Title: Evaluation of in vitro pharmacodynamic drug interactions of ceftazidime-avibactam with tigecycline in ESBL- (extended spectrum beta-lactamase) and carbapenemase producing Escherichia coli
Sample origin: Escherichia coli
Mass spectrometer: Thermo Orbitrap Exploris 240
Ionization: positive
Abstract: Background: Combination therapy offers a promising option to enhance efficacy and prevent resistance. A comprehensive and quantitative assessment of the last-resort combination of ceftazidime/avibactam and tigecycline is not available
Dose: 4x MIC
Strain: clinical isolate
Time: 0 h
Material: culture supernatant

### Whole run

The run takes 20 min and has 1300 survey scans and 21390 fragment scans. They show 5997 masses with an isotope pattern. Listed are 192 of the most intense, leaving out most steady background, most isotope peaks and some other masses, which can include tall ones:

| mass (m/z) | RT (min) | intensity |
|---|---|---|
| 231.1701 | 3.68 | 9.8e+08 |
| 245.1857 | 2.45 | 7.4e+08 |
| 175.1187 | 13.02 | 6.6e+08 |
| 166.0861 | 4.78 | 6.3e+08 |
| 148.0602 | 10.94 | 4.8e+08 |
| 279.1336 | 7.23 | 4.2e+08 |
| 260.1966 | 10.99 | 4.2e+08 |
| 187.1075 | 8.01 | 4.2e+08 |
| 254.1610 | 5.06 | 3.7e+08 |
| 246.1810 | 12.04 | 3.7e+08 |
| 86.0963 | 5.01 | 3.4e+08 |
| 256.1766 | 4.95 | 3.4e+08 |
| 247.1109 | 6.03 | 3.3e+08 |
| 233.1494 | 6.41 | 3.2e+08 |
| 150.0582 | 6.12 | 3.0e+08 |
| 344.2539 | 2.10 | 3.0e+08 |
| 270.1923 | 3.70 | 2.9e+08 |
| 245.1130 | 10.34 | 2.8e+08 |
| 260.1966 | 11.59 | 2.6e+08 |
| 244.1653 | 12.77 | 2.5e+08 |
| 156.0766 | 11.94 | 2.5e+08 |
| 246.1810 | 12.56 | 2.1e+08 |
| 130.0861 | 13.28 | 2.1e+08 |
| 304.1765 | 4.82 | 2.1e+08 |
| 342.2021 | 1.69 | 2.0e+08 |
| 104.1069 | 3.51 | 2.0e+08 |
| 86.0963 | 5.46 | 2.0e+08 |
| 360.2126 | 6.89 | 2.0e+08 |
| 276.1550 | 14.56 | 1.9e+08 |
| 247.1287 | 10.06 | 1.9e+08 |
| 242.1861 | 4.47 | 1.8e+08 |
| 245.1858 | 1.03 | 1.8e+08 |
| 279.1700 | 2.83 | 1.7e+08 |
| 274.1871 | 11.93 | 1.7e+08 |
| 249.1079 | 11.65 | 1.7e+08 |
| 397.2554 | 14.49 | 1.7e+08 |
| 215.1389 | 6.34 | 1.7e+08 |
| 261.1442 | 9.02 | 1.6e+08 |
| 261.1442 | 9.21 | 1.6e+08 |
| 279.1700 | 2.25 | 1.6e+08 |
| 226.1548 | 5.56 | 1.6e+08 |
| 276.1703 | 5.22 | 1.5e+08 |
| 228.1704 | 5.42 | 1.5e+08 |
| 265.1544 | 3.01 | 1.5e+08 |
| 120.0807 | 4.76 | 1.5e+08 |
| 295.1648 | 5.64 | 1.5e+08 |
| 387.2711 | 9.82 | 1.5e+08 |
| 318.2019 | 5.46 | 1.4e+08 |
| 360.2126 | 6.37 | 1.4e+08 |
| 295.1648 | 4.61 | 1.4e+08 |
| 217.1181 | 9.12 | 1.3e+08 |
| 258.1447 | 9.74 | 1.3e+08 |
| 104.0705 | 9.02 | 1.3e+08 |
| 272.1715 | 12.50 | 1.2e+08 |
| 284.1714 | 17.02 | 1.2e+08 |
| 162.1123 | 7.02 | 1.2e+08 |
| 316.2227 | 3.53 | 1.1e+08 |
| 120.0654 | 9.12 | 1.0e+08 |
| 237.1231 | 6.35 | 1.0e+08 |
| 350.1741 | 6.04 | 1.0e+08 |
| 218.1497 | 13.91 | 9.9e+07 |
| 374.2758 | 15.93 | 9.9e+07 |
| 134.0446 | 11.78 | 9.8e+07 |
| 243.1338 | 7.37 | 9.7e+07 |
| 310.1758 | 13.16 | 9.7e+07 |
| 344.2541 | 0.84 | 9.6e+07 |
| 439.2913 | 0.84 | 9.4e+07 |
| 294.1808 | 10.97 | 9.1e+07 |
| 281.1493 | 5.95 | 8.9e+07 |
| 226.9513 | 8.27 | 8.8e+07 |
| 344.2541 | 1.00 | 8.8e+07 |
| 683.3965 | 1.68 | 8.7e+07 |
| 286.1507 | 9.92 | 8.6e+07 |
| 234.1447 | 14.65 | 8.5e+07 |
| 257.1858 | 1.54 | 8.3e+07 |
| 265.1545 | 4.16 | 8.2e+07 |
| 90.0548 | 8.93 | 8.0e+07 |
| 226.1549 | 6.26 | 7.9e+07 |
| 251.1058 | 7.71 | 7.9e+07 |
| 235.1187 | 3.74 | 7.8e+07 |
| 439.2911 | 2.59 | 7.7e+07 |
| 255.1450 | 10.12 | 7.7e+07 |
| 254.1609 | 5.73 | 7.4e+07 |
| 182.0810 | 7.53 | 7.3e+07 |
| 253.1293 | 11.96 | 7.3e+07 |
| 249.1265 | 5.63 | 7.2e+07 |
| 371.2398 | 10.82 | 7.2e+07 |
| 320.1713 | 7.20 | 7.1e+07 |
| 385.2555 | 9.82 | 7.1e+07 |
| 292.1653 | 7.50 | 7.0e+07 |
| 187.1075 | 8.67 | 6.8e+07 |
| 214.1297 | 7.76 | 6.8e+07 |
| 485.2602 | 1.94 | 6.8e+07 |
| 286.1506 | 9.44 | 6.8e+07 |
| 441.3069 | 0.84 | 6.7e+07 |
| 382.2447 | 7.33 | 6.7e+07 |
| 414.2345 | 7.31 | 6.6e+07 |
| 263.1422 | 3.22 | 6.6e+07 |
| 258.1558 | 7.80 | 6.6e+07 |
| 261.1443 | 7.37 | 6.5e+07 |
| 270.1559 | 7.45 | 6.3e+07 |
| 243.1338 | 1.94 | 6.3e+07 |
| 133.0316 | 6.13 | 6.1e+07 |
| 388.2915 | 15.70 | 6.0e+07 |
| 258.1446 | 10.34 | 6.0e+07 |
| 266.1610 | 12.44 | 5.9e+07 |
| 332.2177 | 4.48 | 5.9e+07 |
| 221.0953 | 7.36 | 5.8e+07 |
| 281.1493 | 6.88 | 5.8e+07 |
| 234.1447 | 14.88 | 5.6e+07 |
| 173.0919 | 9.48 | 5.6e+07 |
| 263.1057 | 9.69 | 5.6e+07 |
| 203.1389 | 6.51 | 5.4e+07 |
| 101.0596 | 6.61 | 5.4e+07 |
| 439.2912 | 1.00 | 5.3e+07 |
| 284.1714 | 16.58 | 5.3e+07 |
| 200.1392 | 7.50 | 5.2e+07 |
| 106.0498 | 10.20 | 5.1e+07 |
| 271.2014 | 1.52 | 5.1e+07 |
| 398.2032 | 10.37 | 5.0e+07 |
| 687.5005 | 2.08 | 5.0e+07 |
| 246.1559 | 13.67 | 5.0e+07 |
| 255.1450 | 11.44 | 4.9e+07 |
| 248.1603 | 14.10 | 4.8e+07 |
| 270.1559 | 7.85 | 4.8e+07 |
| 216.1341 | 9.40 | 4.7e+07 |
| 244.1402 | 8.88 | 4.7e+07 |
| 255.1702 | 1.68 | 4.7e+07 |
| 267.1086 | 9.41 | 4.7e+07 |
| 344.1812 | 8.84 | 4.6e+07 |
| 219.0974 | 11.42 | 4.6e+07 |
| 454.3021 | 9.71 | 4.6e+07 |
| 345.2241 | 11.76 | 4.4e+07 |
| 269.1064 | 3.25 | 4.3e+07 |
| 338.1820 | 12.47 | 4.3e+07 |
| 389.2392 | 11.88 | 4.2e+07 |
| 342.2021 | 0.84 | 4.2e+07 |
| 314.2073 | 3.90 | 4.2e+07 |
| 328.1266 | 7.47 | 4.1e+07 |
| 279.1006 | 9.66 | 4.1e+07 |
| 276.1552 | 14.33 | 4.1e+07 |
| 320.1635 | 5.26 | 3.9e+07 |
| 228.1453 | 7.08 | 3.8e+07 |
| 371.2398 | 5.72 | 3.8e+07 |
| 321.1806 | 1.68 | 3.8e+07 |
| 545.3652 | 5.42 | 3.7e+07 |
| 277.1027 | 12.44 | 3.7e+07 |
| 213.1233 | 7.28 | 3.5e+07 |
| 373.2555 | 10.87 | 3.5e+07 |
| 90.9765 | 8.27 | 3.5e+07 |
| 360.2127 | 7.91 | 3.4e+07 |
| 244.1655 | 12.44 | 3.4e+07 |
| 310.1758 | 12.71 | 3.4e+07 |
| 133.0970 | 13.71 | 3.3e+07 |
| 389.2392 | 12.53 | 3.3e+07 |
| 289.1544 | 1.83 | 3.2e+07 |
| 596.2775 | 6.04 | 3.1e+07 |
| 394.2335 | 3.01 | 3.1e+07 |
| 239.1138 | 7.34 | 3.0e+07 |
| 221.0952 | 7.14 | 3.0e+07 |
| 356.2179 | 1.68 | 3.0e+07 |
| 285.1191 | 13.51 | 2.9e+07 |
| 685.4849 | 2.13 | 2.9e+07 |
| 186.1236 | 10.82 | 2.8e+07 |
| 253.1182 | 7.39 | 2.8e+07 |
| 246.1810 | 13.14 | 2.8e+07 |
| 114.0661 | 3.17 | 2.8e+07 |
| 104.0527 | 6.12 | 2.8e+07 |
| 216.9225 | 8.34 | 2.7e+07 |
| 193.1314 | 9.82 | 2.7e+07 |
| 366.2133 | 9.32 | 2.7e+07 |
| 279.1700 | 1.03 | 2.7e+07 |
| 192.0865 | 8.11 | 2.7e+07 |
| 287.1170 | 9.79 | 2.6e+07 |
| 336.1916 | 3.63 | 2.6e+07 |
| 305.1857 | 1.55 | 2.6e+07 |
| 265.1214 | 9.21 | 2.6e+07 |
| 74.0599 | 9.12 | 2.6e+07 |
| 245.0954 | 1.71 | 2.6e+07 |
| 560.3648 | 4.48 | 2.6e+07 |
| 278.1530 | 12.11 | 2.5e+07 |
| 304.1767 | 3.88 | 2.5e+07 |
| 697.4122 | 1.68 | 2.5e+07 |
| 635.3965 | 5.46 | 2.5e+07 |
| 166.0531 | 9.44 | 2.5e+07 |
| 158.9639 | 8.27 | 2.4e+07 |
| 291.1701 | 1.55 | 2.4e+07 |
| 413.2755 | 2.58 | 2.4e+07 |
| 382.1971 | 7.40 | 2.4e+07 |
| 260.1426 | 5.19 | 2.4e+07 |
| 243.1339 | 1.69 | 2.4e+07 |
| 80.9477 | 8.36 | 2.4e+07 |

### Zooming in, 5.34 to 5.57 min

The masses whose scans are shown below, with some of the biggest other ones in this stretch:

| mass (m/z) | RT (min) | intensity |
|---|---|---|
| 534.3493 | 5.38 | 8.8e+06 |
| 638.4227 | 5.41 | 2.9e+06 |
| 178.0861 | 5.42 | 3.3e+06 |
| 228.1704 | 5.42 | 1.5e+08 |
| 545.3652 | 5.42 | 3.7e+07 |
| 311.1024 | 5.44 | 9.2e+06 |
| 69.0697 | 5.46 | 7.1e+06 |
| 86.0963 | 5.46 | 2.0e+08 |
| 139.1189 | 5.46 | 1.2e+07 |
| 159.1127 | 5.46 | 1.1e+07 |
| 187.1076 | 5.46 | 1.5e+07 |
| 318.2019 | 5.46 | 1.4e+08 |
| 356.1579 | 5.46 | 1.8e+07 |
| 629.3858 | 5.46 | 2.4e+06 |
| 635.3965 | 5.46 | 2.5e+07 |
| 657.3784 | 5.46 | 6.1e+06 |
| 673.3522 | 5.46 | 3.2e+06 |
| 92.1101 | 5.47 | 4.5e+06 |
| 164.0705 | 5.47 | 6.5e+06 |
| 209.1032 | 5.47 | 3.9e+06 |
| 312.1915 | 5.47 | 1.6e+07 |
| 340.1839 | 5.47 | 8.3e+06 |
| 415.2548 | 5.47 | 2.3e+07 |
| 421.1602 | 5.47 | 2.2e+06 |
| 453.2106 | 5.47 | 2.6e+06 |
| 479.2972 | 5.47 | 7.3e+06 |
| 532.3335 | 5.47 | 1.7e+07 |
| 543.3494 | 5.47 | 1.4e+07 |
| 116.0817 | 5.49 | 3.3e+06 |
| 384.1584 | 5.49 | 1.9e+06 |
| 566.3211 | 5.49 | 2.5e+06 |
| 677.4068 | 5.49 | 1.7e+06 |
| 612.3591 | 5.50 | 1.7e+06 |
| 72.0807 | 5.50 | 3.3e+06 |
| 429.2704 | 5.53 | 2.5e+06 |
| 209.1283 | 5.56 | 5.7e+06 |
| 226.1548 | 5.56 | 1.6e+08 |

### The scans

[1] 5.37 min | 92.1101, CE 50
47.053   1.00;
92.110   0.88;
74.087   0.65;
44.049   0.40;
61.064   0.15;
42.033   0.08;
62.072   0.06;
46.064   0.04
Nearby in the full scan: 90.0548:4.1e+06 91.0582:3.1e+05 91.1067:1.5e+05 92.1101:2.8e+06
Losses from the precursor: C2H7N to 47.053. Formula: undetermined. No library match.

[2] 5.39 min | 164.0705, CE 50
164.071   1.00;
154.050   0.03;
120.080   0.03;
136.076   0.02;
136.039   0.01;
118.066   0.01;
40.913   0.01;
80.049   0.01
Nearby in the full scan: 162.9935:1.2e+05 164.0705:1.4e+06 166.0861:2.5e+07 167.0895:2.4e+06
Ion formula C9H10NO2+; adduct and structure open.
Peak assignments:
80.049: C5H6N+ (C4H4O2 lost)
118.066: C8H8N+ (CH2O2 lost)
120.080: C8H10N+ (CO2 lost)
136.039: C7H6NO2+ (C2H4 lost)
136.076: C8H10NO+ (CO lost)
164.071: C9H10NO2+ precursor
Structure candidates for C9H9NO2 [M+H]+, most likely first:
2-cyclopropylpyridine-4-carboxylic acid, O=C(O)c1ccnc(C2CC2)c1 (0.19)
something else (0.81)

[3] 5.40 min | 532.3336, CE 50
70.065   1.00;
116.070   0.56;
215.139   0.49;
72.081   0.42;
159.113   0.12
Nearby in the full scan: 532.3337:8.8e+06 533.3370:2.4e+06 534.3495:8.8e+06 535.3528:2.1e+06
Fragments with one fitting formula: 116.070 C5H10NO2+, 72.081 C4H10N+, 70.065 C4H8N+. Formula: undetermined. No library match.

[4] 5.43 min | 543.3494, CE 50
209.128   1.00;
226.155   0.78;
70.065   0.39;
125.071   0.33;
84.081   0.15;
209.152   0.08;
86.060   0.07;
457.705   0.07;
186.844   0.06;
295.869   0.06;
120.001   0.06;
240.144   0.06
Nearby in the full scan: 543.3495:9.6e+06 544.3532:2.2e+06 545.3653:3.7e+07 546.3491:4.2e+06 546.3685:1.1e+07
Fragments with one fitting formula: 125.071 C6H9N2O+, 86.060 C4H8NO+, 84.081 C5H10N+, 70.065 C4H8N+. Candidate ion formulas, none certain: C25H47N6O7+ 0.14. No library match.

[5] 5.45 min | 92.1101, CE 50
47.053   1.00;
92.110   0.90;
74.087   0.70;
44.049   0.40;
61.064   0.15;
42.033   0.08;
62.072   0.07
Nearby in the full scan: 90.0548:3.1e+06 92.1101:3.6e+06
Losses from the precursor: C2H7N to 47.053. Formula: undetermined. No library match.

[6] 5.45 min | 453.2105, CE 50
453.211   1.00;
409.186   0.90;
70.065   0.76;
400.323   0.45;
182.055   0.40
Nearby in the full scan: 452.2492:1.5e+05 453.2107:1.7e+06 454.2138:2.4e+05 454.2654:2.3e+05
Ion formula C19H34KN4O6+; adduct and structure open. Another ion of the same compound would help confirm this.

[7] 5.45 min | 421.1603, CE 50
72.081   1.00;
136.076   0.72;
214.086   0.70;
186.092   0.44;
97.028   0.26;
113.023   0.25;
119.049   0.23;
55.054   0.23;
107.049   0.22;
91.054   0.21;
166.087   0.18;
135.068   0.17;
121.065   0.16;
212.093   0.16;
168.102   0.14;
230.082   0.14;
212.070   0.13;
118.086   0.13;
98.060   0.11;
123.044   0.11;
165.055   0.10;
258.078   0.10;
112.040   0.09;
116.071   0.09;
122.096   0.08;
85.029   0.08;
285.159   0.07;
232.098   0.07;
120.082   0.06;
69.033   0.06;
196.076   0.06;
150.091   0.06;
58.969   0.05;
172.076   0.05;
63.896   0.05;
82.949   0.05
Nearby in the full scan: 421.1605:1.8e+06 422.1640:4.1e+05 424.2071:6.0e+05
Fragments with one fitting formula: 168.102 C9H14NO2+, 150.091 C9H12NO+, 136.076 C8H10NO+, 123.044 C7H7O2+, 122.096 C8H12N+, 121.065 C8H9O+, 118.086 C5H12NO2+, 116.071 C5H10NO2+, 113.023 C5H5O3+, 107.049 C7H7O+, 98.060 C5H8NO+, 97.028 C5H5O2+, 91.054 C7H7+, 85.029 C4H5O2+, 72.081 C4H10N+, 69.033 C4H5O+, 55.054 C4H7+. Formula: undetermined. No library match.

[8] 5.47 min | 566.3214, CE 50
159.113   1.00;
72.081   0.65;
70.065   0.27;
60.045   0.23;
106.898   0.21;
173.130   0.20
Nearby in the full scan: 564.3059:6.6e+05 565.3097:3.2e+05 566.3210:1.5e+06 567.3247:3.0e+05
Fragments with one fitting formula: 159.113 C7H15N2O2+, 72.081 C4H10N+, 70.065 C4H8N+, 60.045 C2H6NO+. Formula: undetermined. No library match.

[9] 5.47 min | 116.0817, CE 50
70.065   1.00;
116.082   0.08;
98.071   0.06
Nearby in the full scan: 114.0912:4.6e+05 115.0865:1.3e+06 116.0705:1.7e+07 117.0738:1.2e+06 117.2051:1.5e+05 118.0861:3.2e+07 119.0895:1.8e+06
Ion C4H10N3O+, likely [M+H]+ of C4H9N3O; structure open. The spectrum may be mixed.

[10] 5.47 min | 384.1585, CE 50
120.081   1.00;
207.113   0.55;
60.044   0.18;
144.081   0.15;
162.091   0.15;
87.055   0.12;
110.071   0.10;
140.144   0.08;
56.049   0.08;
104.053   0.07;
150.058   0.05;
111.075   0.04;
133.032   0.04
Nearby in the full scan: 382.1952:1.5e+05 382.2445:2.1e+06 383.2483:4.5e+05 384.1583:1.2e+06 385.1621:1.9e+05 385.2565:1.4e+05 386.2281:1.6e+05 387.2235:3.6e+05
[M+H]+ of C17H25N3O5S; probably Ser-Phe-Met, CSCCC(NC(=O)C(Cc1ccccc1)NC(=O)C(N)CO)C(=O)O or a near isomer.
Peak assignments:
56.049: C3H6N+
60.044: C2H6NO+
87.055: C3H7N2O+
104.053: C4H10NS+
110.071: C5H8N3+
120.081: C8H10N+
133.032: C5H9O2S+
140.144: C9H18N+
144.081: C10H10N+
150.058: C5H12NO2S+
162.091: C10H12NO+
207.113: C11H15N2O2+ (C6H11NO3S lost)

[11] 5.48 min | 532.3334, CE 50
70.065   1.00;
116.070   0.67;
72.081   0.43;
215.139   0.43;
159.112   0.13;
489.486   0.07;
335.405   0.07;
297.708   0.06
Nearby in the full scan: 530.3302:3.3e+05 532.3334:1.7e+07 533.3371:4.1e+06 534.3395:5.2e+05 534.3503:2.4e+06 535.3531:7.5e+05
Fragments with one fitting formula: 116.070 C5H10NO2+, 72.081 C4H10N+, 70.065 C4H8N+. Formula: undetermined. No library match.

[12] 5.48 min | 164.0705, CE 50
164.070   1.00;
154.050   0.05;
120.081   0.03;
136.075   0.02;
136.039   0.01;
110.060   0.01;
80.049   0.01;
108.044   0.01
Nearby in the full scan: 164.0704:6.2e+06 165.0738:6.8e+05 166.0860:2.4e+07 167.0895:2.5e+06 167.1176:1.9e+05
Ion formula C9H10NO2+; adduct and structure open.
Peak assignments:
80.049: C5H6N+ (C4H4O2 lost)
108.044: C6H6NO+ (C3H4O lost)
110.060: C6H8NO+ (C3H2O lost)
120.081: C8H10N+ (CO2 lost)
136.039: C7H6NO2+ (C2H4 lost)
136.075: C8H10NO+ (CO lost)
164.070: C9H10NO2+ precursor
Structure candidates for C9H9NO2 [M+H]+, most likely first:
2-cyclopropylpyridine-4-carboxylic acid, O=C(O)c1ccnc(C2CC2)c1 (0.19)
something else (0.81)

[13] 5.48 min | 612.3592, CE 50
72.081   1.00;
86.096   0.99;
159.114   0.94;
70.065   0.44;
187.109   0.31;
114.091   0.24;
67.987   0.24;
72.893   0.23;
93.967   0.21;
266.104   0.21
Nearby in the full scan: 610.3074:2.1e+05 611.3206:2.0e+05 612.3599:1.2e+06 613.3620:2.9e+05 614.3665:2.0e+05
Fragments with one fitting formula: 114.091 C6H12NO+, 86.096 C5H12N+, 72.081 C4H10N+, 70.065 C4H8N+. Formula: undetermined. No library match.

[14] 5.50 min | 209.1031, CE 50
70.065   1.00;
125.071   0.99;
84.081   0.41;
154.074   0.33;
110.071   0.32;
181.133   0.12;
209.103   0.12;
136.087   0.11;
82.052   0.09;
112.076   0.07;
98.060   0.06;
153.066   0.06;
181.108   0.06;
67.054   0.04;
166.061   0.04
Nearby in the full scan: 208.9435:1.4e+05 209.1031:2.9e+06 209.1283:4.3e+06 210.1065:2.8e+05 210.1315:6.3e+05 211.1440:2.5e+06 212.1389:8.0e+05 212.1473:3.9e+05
Best ion formula, uncertain: C9H13N4O2+. The spectrum may be mixed.
Peak assignments:
67.054: C5H7+ (C4H6N4O2 lost)
70.065: C4H8N+ (C5H5N3O2 lost)
84.081: C5H10N+ (C4H3N3O2 lost)
98.060: C5H8NO+ (C4H5N3O lost)
110.071: C5H8N3+ (C4H5NO2 lost)
125.071: C6H9N2O+ (C3H4N2O lost)
136.087: C7H10N3+ (C2H3NO2 lost)
153.066: C7H9N2O2+ (C2H4N2 lost)
154.074: C7H10N2O2+•
166.061: C7H8N3O2+ (C2H5N lost)
181.108: C8H13N4O+ (CO lost)
209.103: C9H13N4O2+ precursor

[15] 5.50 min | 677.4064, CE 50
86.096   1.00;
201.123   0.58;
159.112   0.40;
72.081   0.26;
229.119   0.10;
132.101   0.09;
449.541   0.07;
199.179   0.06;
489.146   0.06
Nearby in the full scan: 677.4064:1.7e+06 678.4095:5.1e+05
Fragments with one fitting formula: 159.112 C7H15N2O2+, 86.096 C5H12N+, 72.081 C4H10N+. Candidate ion formulas, none certain: C29H61N2O15+ 0.29. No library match.

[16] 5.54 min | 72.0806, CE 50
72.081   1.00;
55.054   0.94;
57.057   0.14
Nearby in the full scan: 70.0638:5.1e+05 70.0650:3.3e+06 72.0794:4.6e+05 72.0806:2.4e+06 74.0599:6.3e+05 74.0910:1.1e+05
Ion formula C4H10N+; adduct and structure open. Possibly formed in the source.
Peak assignments:
55.054: C4H7+ (NH3 lost)
72.081: C4H10N+ precursor

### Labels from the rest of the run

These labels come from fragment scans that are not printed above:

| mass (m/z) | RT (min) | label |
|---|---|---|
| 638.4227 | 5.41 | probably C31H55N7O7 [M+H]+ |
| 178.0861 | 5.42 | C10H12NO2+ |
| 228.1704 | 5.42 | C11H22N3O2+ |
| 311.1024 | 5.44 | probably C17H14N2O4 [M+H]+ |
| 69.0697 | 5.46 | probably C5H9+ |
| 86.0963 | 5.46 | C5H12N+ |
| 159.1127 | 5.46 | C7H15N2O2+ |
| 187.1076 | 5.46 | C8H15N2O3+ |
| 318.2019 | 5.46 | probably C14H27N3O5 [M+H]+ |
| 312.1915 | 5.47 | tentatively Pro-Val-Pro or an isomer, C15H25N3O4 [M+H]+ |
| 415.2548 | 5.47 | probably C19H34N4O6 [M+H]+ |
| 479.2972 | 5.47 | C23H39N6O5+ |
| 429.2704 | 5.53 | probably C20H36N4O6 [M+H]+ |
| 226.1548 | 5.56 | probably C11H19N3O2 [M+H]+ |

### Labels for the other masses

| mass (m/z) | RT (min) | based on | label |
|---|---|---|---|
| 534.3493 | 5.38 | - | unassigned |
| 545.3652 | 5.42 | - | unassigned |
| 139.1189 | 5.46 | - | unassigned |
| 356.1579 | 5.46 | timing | probably [M+K]+ of the molecule that gives 318.2019 (C14H27N3O5) |
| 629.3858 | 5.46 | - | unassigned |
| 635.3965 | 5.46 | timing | probably [2M+H]+ of the molecule that gives 318.2019 (C14H27N3O5) |
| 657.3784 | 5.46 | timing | probably [2M+Na]+ of the molecule that gives 318.2019 (C14H27N3O5) |
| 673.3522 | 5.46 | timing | probably [2M+K]+ of the molecule that gives 318.2019 (C14H27N3O5) |
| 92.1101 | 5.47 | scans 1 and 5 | unassigned |
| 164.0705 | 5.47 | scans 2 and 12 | C9H10NO2+ |
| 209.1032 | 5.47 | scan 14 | tentatively C9H13N4O2+ (the spectrum may be mixed) |
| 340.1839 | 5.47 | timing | probably [M+Na]+ of the molecule that gives 318.2019 (C14H27N3O5) |
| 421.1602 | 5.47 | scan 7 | unassigned |
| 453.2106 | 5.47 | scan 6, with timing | probably [M+K]+ of the molecule that gives 415.2548 (C19H34N4O6) |
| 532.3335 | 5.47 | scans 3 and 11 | unassigned |
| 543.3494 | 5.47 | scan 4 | unassigned |
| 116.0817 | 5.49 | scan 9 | probably C4H9N3O [M+H]+ (the spectrum may be mixed) |
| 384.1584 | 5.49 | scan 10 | likely Ser-Phe-Met or an isomer, C17H25N3O5S [M+H]+ |
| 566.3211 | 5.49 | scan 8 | unassigned |
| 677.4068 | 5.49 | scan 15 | unassigned |
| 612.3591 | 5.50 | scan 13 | unassigned |
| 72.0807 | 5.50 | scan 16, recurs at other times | C4H10N+ (perhaps background, or a peak's tail) |
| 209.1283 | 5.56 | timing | probably [M+H-NH3]+ of the molecule that gives 226.1548 (C11H19N3O2) |

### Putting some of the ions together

- At 5.46 min, 6 masses probably come from one molecule, C14H27N3O5: 318.2019 [M+H]+, 340.1839 [M+Na]+, 356.1579 [M+K]+, 635.3965 [2M+H]+, 657.3784 [2M+Na]+ and 673.3522 [2M+K]+.
- At 5.47 min, 2 masses probably come from one molecule, C19H34N4O6: 415.2548 [M+H]+ and 453.2106 [M+K]+.
- At 5.56 min, 2 masses probably come from one molecule, C11H19N3O2: 226.1548 [M+H]+ and 209.1283 [M+H-NH3]+.